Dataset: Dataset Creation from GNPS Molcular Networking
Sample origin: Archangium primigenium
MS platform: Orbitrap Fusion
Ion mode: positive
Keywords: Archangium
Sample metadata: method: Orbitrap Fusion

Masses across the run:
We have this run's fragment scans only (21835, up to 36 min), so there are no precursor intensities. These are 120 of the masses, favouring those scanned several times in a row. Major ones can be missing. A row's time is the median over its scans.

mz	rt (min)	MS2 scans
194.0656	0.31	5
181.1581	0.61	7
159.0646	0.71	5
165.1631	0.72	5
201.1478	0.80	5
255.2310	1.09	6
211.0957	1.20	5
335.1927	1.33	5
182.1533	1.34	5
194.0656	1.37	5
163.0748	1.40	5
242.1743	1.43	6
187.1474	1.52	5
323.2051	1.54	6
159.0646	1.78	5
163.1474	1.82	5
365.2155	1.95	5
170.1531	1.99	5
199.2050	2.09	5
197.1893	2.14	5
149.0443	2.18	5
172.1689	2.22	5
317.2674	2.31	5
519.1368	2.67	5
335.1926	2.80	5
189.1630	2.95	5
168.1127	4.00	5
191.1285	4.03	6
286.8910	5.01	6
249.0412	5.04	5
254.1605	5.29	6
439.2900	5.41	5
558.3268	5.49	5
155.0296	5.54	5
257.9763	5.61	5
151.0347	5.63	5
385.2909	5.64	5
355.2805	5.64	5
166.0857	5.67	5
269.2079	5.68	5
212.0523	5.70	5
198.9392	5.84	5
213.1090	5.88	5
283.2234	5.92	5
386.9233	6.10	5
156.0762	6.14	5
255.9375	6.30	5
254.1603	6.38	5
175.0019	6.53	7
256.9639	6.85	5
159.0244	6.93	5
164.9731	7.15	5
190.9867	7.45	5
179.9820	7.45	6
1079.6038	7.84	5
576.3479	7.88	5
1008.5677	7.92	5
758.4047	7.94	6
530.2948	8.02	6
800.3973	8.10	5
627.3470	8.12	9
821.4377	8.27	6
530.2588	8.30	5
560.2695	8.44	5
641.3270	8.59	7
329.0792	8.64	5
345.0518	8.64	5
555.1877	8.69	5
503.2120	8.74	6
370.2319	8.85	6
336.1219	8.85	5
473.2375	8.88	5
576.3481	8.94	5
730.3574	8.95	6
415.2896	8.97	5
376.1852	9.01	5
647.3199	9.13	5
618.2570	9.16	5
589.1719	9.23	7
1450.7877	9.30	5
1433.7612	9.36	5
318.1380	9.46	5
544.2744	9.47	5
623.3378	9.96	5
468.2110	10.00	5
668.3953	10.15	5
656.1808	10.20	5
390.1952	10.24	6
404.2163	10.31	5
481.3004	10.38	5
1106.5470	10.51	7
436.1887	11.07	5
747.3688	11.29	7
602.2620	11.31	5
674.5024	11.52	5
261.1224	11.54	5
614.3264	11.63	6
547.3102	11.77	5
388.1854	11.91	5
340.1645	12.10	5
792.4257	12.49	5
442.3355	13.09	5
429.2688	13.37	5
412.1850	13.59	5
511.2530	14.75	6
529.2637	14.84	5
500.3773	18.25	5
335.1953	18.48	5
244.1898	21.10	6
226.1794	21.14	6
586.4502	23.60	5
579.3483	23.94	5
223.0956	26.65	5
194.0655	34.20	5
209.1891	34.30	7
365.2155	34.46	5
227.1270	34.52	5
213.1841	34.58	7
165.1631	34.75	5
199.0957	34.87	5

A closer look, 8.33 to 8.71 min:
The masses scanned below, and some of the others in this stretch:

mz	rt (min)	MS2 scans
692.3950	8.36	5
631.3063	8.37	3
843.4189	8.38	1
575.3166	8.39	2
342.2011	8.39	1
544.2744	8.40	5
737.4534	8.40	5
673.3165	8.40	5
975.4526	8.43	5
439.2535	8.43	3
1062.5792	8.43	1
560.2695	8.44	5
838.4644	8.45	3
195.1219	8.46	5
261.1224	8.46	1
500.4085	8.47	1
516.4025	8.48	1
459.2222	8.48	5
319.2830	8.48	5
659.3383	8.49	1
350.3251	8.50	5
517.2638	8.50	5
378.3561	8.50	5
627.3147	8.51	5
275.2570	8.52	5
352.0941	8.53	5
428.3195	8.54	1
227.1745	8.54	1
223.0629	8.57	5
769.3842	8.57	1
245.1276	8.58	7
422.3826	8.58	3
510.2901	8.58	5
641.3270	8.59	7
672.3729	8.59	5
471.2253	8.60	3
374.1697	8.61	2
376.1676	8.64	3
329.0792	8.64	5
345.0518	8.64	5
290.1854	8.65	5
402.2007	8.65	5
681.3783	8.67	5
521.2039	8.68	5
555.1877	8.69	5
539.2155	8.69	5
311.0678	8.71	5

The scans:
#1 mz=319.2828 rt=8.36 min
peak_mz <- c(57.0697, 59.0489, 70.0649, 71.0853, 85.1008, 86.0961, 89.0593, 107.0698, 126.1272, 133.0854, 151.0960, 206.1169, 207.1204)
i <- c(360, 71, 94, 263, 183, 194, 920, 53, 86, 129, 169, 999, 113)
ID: Small ions: 151.0960 C6H15O4+, 133.0854 C6H13O3+, 126.1272 C8H16N+, 107.0698 C4H11O3+, 89.0593 C4H9O2+, 86.0961 C5H12N+, 85.1008 C6H13+, 71.0853 C5H11+, 70.0649 C4H8N+, 59.0489 C3H7O+, 57.0697 C4H9+.

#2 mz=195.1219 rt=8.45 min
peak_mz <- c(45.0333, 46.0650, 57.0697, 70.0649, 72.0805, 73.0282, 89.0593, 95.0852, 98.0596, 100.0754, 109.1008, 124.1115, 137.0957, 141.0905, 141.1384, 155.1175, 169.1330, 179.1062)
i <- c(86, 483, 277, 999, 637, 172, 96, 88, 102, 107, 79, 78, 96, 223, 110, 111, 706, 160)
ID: Losses from the precursor: 3 H2O to 141.0905. Small ions: 124.1115 C8H14N+, 100.0754 C5H10NO+, 98.0596 C5H8NO+, 95.0852 C7H11+, 89.0593 C4H9O2+, 72.0805 C4H10N+, 70.0649 C4H8N+, 57.0697 C4H9+, 46.0650 C2H8N+, 45.0333 C2H5O+.

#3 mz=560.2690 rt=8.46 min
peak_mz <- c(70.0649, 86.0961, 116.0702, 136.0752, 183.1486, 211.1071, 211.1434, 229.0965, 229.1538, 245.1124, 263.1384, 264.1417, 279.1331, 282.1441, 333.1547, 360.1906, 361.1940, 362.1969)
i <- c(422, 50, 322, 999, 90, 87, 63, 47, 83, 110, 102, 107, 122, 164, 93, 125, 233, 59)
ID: Likely formula C27H37N5O8 ([M+H]+, ion C27H38N5O8+). Estimated probability 0.90.
Assigned peaks: 361.1940: C14H27N5O6+•; 360.1906: C19H26N3O4+; 333.1547: C16H21N4O4+; 282.1441: C13H20N3O4+; 279.1331: C14H19N2O4+; 263.1384: C14H19N2O3+; 245.1124: C10H17N2O5+; 229.1538: C11H21N2O3+; 229.0965: C13H13N2O2+; 211.1434: C11H19N2O2+; 211.1071: C10H15N2O3+; 183.1486: C10H19N2O+; 136.0752: C8H10NO+; 116.0702: C5H10NO2+; 86.0961: C5H12N+; 70.0649: C4H8N+

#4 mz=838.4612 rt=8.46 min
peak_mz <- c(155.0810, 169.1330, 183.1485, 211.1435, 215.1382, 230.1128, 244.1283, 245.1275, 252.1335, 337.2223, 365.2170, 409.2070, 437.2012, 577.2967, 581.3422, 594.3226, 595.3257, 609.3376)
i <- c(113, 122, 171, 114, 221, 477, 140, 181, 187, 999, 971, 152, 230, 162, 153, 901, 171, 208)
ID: Small ions: 169.1330 C9H17N2O+, 155.0810 C7H11N2O2+.

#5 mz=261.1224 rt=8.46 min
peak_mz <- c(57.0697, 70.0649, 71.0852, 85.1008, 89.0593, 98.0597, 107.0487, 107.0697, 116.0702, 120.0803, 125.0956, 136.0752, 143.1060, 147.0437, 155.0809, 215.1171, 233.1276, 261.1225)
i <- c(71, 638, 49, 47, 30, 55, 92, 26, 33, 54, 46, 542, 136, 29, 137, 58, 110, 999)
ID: Level 3: C14H16N2O3 | [M+H]+ | cyclo(tyrosyl-prolyl) or isomer | O=C1C(Cc2ccc(O)cc2)N=C(O)C2CCCN12. Class: Carboxylic acids and derivatives.
Assigned peaks: 261.1225: C14H17N2O3+ precursor; 233.1276: C13H17N2O2+ loss of CO; 155.0809: C7H11N2O2+ loss of C7H6O; 147.0437: C9H7O2+ loss of C5H10N2O; 136.0752: C8H10NO+ loss of C6H7NO2; 107.0487: C7H7O+ loss of C7H10N2O2; 98.0597: C5H8NO+ loss of C9H9NO2; 70.0649: C4H8N+ loss of C10H9NO3

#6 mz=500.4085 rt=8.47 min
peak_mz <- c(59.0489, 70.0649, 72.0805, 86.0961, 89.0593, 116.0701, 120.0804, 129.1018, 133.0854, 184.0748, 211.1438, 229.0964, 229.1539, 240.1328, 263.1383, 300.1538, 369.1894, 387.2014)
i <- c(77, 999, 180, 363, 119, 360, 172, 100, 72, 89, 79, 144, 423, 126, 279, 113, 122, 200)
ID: Small ions: 133.0854 C6H13O3+, 129.1018 C6H13N2O+, 120.0804 C8H10N+, 116.0701 C5H10NO2+, 89.0593 C4H9O2+, 86.0961 C5H12N+, 72.0805 C4H10N+, 70.0649 C4H8N+, 59.0489 C3H7O+.

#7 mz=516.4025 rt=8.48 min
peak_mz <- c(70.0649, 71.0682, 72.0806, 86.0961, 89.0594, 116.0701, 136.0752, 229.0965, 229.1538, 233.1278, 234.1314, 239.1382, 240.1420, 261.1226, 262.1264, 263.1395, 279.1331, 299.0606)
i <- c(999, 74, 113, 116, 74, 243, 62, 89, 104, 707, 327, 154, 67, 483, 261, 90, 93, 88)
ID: Ion formula probably C32H54NO4+. The call may need more than this one scan. Some main peaks are unassigned, so the spectrum may be mixed.

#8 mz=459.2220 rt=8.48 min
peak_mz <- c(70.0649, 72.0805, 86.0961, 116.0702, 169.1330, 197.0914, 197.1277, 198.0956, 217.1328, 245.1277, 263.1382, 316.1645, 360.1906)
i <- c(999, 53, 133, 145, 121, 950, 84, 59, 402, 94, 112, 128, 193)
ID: Likely formula C23H30N4O6 ([M+H]+, ion C23H31N4O6+). Estimated probability 0.99. Class: Polypeptides.
Assigned peaks: 360.1906: C19H26N3O4+ loss of C4H5NO2; 316.1645: C17H22N3O3+ loss of C6H9NO3; 263.1382: C14H19N2O3+ loss of C9H12N2O3; 245.1277: C14H17N2O2+; 217.1328: C13H17N2O+; 197.1277: C10H17N2O2+; 197.0914: C9H13N2O3+; 169.1330: C9H17N2O+; 116.0702: C5H10NO2+; 86.0961: C5H12N+; 72.0805: C4H10N+; 70.0649: C4H8N+
Ranked candidates for C23H30N4O6 [M+H]+: CC(=O)NCC(=O)N1CCCC1C(=O)NC(Cc1ccccc1)C(=O)N1CCCC1C(=O)O (in silico) 0.22; other 0.78

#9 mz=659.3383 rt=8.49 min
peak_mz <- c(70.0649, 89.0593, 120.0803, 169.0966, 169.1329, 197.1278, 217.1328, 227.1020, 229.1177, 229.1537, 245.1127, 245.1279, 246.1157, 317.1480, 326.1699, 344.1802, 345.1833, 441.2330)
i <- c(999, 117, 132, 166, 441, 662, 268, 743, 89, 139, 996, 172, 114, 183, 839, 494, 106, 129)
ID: Ion formula probably C32H47N6O9+. Another ion of the same compound would help confirm this. Estimated probability 0.82.
Assigned peaks: 441.2330: C20H33N4O7+; 344.1802: C15H26N3O6+; 326.1699: C15H24N3O5+; 317.1480: C17H21N2O4+; 245.1279: C14H17N2O2+; 229.1537: C11H21N2O3+; 229.1177: C10H17N2O4+; 227.1020: C10H15N2O4+; 217.1328: C13H17N2O+; 197.1278: C10H17N2O2+; 169.1329: C9H17N2O+; 169.0966: C8H13N2O2+; 120.0803: C8H10N+; 70.0649: C4H8N+

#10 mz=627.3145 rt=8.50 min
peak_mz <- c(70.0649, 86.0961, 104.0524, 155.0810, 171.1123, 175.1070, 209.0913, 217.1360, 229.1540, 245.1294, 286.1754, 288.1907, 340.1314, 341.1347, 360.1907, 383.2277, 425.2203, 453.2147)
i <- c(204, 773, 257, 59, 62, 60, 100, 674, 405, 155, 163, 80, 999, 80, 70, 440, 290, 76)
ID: Likely formula C28H46N6O8S ([M+H]+, ion C28H47N6O8S+). Estimated probability 0.93. Class: Polypeptides.
Assigned peaks: 453.2147: C21H33N4O5S+ loss of C7H14N2O3; 425.2203: C20H33N4O4S+; 383.2277: C18H31N4O5+; 288.1907: C13H26N3O4+; 286.1754: C13H24N3O4+; 229.1540: C11H21N2O3+; 217.1360: C10H21N2OS+; 209.0913: C10H13N2O3+; 175.1070: C7H15N2O3+; 171.1123: C8H15N2O2+; 155.0810: C7H11N2O2+; 104.0524: C4H10NS+; 86.0961: C5H12N+; 70.0649: C4H8N+
Ranked candidates for C28H46N6O8S [M+H]+: CCC(C)C(NC(=O)C(CCSC)NC(=O)C1CCCN1C(=O)C1CCC(=O)N1)C(=O)NCC(=O)NC(C(=O)O)C(C)C (in silico) 0.18; other 0.82

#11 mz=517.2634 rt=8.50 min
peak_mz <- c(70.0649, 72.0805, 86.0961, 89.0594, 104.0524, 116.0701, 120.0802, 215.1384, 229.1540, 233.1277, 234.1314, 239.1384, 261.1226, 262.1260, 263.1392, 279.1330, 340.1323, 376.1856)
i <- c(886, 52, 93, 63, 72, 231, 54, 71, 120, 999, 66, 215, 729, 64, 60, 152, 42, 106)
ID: Small ions: 120.0802 C8H10N+, 116.0701 C5H10NO2+, 89.0594 C4H9O2+, 86.0961 C5H12N+, 72.0805 C4H10N+, 70.0649 C4H8N+. Candidate ion formulas, none certain: C26H37N4O7+, score 0.30.

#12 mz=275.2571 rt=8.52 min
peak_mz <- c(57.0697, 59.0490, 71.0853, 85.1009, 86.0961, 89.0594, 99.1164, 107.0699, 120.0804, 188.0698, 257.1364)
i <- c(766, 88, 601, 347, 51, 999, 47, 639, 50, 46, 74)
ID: [M+H]+ of C16H34O3; a weak lead is 2-(2-dodecoxyethoxy)ethanol, CCCCCCCCCCCCOCCOCCO or something close to it. Estimated probability 0.50. Class: Organooxygen compounds.
Assigned peaks: 107.0699: C4H11O3+ loss of C12H24; 99.1164: C7H15+ loss of C9H20O3; 85.1009: C6H13+ loss of C10H22O3; 71.0853: C5H11+; 59.0490: C3H7O+; 57.0697: C4H9+
Ranked candidates for C16H34O3 [M+H]+: 2-(2-dodecoxyethoxy)ethanol, CCCCCCCCCCCCOCCOCCO 0.39; 3-dodecoxy-2-methoxypropan-1-ol, CCCCCCCCCCCCOCC(CO)OC 0.03; other 0.58

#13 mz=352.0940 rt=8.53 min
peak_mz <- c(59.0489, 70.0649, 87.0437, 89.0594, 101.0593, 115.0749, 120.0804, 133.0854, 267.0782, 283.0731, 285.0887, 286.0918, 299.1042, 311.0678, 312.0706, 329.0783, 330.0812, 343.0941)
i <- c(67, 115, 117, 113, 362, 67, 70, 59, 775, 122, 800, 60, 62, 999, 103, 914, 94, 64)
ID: Small ions: 133.0854 C6H13O3+, 120.0804 C8H10N+, 115.0749 C6H11O2+, 101.0593 C5H9O2+, 89.0594 C4H9O2+, 87.0437 C4H7O2+, 70.0649 C4H8N+, 59.0489 C3H7O+.

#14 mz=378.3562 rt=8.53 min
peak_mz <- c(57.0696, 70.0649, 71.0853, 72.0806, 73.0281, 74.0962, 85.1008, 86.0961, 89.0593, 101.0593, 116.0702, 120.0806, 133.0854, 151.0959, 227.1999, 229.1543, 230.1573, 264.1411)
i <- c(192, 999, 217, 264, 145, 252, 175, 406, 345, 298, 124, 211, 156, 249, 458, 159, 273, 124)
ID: Small ions: 151.0959 C6H15O4+, 133.0854 C6H13O3+, 120.0806 C8H10N+, 116.0702 C5H10NO2+, 101.0593 C5H9O2+, 89.0593 C4H9O2+, 86.0961 C5H12N+, 85.1008 C6H13+, 74.0962 C4H12N+, 73.0281 C3H5O2+, 72.0806 C4H10N+, 71.0853 C5H11+, 70.0649 C4H8N+, 57.0696 C4H9+.

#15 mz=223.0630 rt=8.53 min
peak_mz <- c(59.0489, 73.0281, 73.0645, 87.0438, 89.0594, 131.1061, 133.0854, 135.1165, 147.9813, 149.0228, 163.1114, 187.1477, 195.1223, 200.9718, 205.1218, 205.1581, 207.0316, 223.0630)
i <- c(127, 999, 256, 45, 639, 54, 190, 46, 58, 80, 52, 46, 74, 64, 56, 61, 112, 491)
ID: Small ions: 133.0854 C6H13O3+, 131.1061 C7H15O2+, 89.0594 C4H9O2+, 73.0645 C4H9O+, 73.0281 C3H5O2+, 59.0489 C3H7O+.

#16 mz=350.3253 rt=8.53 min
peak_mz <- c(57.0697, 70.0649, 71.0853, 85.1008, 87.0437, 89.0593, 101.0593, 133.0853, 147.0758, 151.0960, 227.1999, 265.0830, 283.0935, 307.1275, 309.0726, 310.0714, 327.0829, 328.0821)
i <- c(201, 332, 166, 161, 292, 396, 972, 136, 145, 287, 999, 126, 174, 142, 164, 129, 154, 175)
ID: Ion formula probably C19H44NO4+. Estimated probability 0.55.
Assigned peaks: 151.0960: C6H15O4+ loss of C13H29N; 101.0593: C5H9O2+; 87.0437: C4H7O2+; 85.1008: C6H13+; 71.0853: C5H11+; 57.0697: C4H9+

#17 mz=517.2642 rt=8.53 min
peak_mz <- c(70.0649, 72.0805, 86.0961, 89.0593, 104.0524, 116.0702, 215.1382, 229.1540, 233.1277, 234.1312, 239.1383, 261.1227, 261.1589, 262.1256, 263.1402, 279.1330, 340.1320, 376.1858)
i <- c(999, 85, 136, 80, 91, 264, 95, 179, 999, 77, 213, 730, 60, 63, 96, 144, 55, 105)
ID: Small ions: 116.0702 C5H10NO2+, 89.0593 C4H9O2+, 86.0961 C5H12N+, 72.0805 C4H10N+, 70.0649 C4H8N+. Candidate ion formulas, none certain: C26H37N4O7+, score 0.13.

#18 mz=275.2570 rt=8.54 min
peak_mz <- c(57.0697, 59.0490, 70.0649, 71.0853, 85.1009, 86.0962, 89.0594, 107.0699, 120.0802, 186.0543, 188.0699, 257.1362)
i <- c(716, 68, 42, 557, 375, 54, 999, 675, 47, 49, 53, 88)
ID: Likely 2-(2-dodecoxyethoxy)ethanol, CCCCCCCCCCCCOCCOCCO or a close isomer (C16H34O3, [M+H]+). Estimated probability 0.76. Class: Organooxygen compounds.
Assigned peaks: 107.0699: C4H11O3+ loss of C12H24; 85.1009: C6H13+ loss of C10H22O3; 71.0853: C5H11+; 59.0490: C3H7O+; 57.0697: C4H9+

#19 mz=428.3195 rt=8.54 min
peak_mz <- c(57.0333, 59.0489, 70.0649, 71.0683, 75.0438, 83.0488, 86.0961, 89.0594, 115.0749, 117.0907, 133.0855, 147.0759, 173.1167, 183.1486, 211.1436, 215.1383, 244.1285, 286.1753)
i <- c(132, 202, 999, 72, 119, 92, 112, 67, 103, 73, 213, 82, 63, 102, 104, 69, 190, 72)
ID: Ion formula probably C20H46NO8+. The call may need more than this one scan. Estimated probability 0.58.
Assigned peaks: 173.1167: C9H17O3+; 133.0855: C6H13O3+; 117.0907: C6H13O2+; 115.0749: C6H11O2+; 89.0594: C4H9O2+; 83.0488: C5H7O+; 75.0438: C3H7O2+; 59.0489: C3H7O+; 57.0333: C3H5O+

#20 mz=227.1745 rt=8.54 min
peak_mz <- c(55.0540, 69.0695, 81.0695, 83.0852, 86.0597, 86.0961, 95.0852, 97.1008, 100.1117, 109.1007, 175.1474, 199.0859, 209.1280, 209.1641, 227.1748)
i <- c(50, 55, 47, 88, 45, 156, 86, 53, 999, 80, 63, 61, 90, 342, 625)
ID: The ion is C12H23N2O2+. Estimated probability 0.96.
Assigned peaks: 227.1748: C12H23N2O2+ precursor; 209.1641: C12H21N2O+ loss of H2O; 109.1007: C8H13+ loss of C4H10N2O2; 100.1117: C6H14N+ loss of C6H9NO2; 97.1008: C7H13+ loss of C5H10N2O2; 95.0852: C7H11+ loss of C5H12N2O2; 86.0961: C5H12N+ loss of C7H11NO2; 86.0597: C4H8NO+ loss of C8H15NO; 83.0852: C6H11+ loss of C6H12N2O2; 81.0695: C6H9+ loss of C6H14N2O2; 69.0695: C5H9+ loss of C7H14N2O2; 55.0540: C4H7+ loss of C8H16N2O2

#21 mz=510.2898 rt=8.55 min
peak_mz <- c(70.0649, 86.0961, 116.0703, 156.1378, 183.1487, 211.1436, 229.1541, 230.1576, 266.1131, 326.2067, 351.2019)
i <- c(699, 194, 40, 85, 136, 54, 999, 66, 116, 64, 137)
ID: Likely formula C24H39N5O7 ([M+H]+, ion C24H40N5O7+). Estimated probability 0.98.
Assigned peaks: 351.2019: C17H27N4O4+ loss of C7H13NO3; 326.2067: C16H28N3O4+ loss of C8H12N2O3; 266.1131: C12H16N3O4+; 229.1541: C11H21N2O3+; 211.1436: C11H19N2O2+; 183.1487: C10H19N2O+; 156.1378: C9H18NO+; 116.0703: C5H10NO2+; 86.0961: C5H12N+; 70.0649: C4H8N+

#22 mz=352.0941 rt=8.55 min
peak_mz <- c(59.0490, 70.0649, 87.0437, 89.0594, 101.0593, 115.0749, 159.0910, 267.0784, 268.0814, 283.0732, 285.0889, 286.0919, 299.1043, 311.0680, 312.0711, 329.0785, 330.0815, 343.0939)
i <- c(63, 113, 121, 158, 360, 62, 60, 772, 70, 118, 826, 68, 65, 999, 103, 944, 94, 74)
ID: Small ions: 159.0910 C10H11N2+, 115.0749 C6H11O2+, 101.0593 C5H9O2+, 89.0594 C4H9O2+, 87.0437 C4H7O2+, 70.0649 C4H8N+, 59.0490 C3H7O+.

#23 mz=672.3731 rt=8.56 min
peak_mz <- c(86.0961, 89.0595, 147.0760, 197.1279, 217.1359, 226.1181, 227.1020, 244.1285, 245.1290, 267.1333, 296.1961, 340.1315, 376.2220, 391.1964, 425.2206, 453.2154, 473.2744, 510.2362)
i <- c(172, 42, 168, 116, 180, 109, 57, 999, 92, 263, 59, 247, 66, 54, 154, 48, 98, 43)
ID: Small ions: 147.0760 C5H11N2O3+, 86.0961 C5H12N+.

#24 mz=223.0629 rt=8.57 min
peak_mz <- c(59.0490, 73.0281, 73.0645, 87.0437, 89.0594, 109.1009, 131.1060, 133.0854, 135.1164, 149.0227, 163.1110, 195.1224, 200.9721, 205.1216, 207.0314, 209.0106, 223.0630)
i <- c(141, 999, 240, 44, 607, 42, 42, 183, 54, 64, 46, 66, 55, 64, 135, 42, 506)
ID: Small ions: 133.0854 C6H13O3+, 89.0594 C4H9O2+, 73.0645 C4H9O+, 73.0281 C3H5O2+, 59.0490 C3H7O+.

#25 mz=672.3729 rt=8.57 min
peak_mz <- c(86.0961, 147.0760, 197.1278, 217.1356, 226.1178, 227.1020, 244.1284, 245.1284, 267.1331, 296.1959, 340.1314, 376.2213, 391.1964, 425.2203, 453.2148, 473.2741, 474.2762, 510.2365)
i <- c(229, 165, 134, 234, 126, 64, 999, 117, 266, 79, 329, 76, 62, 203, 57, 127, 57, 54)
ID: Small ions: 147.0760 C5H11N2O3+, 86.0961 C5H12N+.

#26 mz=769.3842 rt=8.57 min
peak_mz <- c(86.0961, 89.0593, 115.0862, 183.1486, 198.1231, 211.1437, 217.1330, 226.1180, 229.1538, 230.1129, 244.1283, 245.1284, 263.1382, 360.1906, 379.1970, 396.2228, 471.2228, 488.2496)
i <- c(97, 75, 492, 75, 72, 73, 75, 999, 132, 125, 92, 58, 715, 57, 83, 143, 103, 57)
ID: Ion formula probably C37H53N8O10+. Estimated probability 0.65.
Assigned peaks: 488.2496: C24H34N5O6+; 396.2228: C18H30N5O5+; 360.1906: C19H26N3O4+; 263.1382: C14H19N2O3+; 245.1284: C14H17N2O2+; 244.1283: C10H18N3O4+; 230.1129: C9H16N3O4+; 229.1538: C11H21N2O3+; 226.1180: C10H16N3O3+; 217.1330: C13H17N2O+; 211.1437: C11H19N2O2+; 198.1231: C9H16N3O2+; 183.1486: C10H19N2O+; 115.0862: C5H11N2O+; 86.0961: C5H12N+

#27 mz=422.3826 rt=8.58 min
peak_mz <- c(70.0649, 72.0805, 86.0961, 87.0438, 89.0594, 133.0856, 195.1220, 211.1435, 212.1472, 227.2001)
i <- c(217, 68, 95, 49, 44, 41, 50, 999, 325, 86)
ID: Ion formula probably C23H52NO5+. The call may need more than this one scan. Some main peaks are unassigned, so the spectrum may be mixed.

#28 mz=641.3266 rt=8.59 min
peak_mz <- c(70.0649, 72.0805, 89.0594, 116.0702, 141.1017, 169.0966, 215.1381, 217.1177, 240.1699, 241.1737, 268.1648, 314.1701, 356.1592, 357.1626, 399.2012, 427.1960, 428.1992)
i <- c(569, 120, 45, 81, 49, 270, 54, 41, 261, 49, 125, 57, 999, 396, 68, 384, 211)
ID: Likely formula C32H44N6O8 ([M+H]+, ion C32H45N6O8+). Estimated probability 0.98.
Assigned peaks: 428.1992: C17H28N6O7+•; 427.1960: C22H27N4O5+; 399.2012: C21H27N4O4+; 356.1592: C19H22N3O4+; 314.1701: C14H24N3O5+; 268.1648: C13H22N3O3+; 240.1699: C12H22N3O2+; 217.1177: C9H17N2O4+; 215.1381: C10H19N2O3+; 169.0966: C8H13N2O2+; 141.1017: C7H13N2O+; 116.0702: C5H10NO2+; 72.0805: C4H10N+; 70.0649: C4H8N+

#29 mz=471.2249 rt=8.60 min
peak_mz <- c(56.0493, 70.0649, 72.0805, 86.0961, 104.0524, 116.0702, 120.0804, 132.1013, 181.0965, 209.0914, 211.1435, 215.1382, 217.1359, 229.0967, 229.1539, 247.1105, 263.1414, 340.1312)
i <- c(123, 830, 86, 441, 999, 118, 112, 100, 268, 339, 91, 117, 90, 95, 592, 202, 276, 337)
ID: Likely formula C21H34N4O6S ([M+H]+, ion C21H35N4O6S+). Estimated probability 0.93.
Assigned peaks: 340.1312: C15H22N3O4S+ loss of C6H13NO2; 229.1539: C11H21N2O3+; 229.0967: C13H13N2O2+; 217.1359: C10H21N2OS+; 215.1382: C10H19N2O3+; 211.1435: C11H19N2O2+; 209.0914: C10H13N2O3+; 181.0965: C9H13N2O2+; 132.1013: C6H14NO2+; 120.0804: C8H10N+; 116.0702: C5H10NO2+; 104.0524: C4H10NS+; 86.0961: C5H12N+; 72.0805: C4H10N+; 70.0649: C4H8N+; 56.0493: C3H6N+

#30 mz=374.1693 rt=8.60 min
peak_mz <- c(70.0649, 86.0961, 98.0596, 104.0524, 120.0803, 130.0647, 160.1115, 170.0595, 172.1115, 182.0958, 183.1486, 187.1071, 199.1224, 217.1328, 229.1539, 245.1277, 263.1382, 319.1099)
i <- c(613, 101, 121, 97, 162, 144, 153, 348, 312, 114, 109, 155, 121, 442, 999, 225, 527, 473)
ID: Losses from the precursor: C5H7NO3 to 245.1277. Candidate ion formulas, none certain: C19H24N3O5+, score 0.59. If right, neutral C19H23N3O5, [M+H]+. Under C19H24N3O5+: fragment formulas: 263.1382 C14H19N2O3+, 245.1277 C14H17N2O2+, 217.1328 C13H17N2O+, 199.1224 C13H15N2+, 187.1071 C8H15N2O3+, 183.1486 C10H19N2O+, 182.0958 C13H12N+, 172.1115 C12H14N+, 170.0595 C11H8NO+, 160.1115 C11H14N+, 130.0647 C9H8N+, 120.0803 C8H10N+, 98.0596 C5H8NO+, 86.0961 C5H12N+, 70.0649 C4H8N+.

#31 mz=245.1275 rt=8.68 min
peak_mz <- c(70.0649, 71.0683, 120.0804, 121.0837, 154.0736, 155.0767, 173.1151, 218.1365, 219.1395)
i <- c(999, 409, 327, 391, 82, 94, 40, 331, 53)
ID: Likely cyclo(L-Phe-D-Pro), O=C1NC(Cc2ccccc2)C(=O)N2CCCC12 or a close isomer (C14H16N2O2, [M+H]+). Estimated probability 0.87. Class: Carboxylic acids and derivatives.
Assigned peaks: 120.0804: C8H10N+ loss of C6H7NO2; 70.0649: C4H8N+ loss of C10H9NO2

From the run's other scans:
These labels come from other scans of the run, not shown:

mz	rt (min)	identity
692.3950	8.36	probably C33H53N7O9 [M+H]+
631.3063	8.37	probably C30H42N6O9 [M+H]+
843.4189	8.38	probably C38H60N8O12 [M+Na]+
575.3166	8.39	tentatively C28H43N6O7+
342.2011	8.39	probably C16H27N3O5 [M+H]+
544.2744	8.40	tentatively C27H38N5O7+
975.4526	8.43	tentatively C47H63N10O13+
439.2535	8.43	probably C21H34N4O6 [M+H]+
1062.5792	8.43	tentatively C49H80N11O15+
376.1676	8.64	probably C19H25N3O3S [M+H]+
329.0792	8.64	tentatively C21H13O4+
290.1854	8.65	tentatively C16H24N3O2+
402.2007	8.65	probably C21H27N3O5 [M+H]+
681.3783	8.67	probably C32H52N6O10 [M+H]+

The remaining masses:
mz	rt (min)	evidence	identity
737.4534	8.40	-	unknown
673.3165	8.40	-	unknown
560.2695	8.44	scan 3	probably C27H37N5O8 [M+H]+
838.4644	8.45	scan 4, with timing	probably [M+NH4]+ of the molecule that gives 843.4189 (C38H60N8O12)
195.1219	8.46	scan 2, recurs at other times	unknown (perhaps background, or a peak's tail)
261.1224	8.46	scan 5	tentatively cyclo(tyrosyl-prolyl) or an isomer, C14H16N2O3 [M+H]+
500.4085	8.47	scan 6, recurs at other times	unknown (perhaps background, or a peak's tail)
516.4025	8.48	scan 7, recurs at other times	tentatively C32H54NO4+ (the spectrum may be mixed) (perhaps background, or a peak's tail)
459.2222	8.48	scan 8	probably C23H30N4O6 [M+H]+
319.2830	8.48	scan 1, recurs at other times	unknown (perhaps background, or a peak's tail)
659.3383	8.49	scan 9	tentatively C32H47N6O9+
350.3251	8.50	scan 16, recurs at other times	tentatively C19H44NO4+ (perhaps background, or a peak's tail)
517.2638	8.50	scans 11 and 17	unknown
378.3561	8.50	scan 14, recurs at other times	unknown (perhaps background, or a peak's tail)
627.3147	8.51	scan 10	probably C28H46N6O8S [M+H]+
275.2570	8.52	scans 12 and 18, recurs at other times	likely 2-(2-dodecoxyethoxy)ethanol or an isomer, C16H34O3 [M+H]+, usually a lab contaminant (perhaps background, or a peak's tail)
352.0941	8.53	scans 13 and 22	unknown
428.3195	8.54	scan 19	tentatively C20H46NO8+
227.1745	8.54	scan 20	C12H23N2O2+
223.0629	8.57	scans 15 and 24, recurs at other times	unknown (perhaps background, or a peak's tail)
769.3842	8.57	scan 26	tentatively C37H53N8O10+
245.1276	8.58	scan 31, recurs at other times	likely cyclo(L-Phe-D-Pro) or an isomer, C14H16N2O2 [M+H]+ (perhaps background, or a peak's tail)
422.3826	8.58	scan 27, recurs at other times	tentatively C23H52NO5+ (the spectrum may be mixed) (perhaps background, or a peak's tail)
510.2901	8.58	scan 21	probably C24H39N5O7 [M+H]+
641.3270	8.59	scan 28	probably C32H44N6O8 [M+H]+
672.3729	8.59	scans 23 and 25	unknown
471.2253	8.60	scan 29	probably C21H34N4O6S [M+H]+
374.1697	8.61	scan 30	unknown
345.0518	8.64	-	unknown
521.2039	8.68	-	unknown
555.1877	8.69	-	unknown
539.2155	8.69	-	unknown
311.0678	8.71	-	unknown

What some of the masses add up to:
- At 8.38 min, 2 masses probably come from one molecule, C38H60N8O12: 843.4189 [M+Na]+ and 838.4644 [M+NH4]+.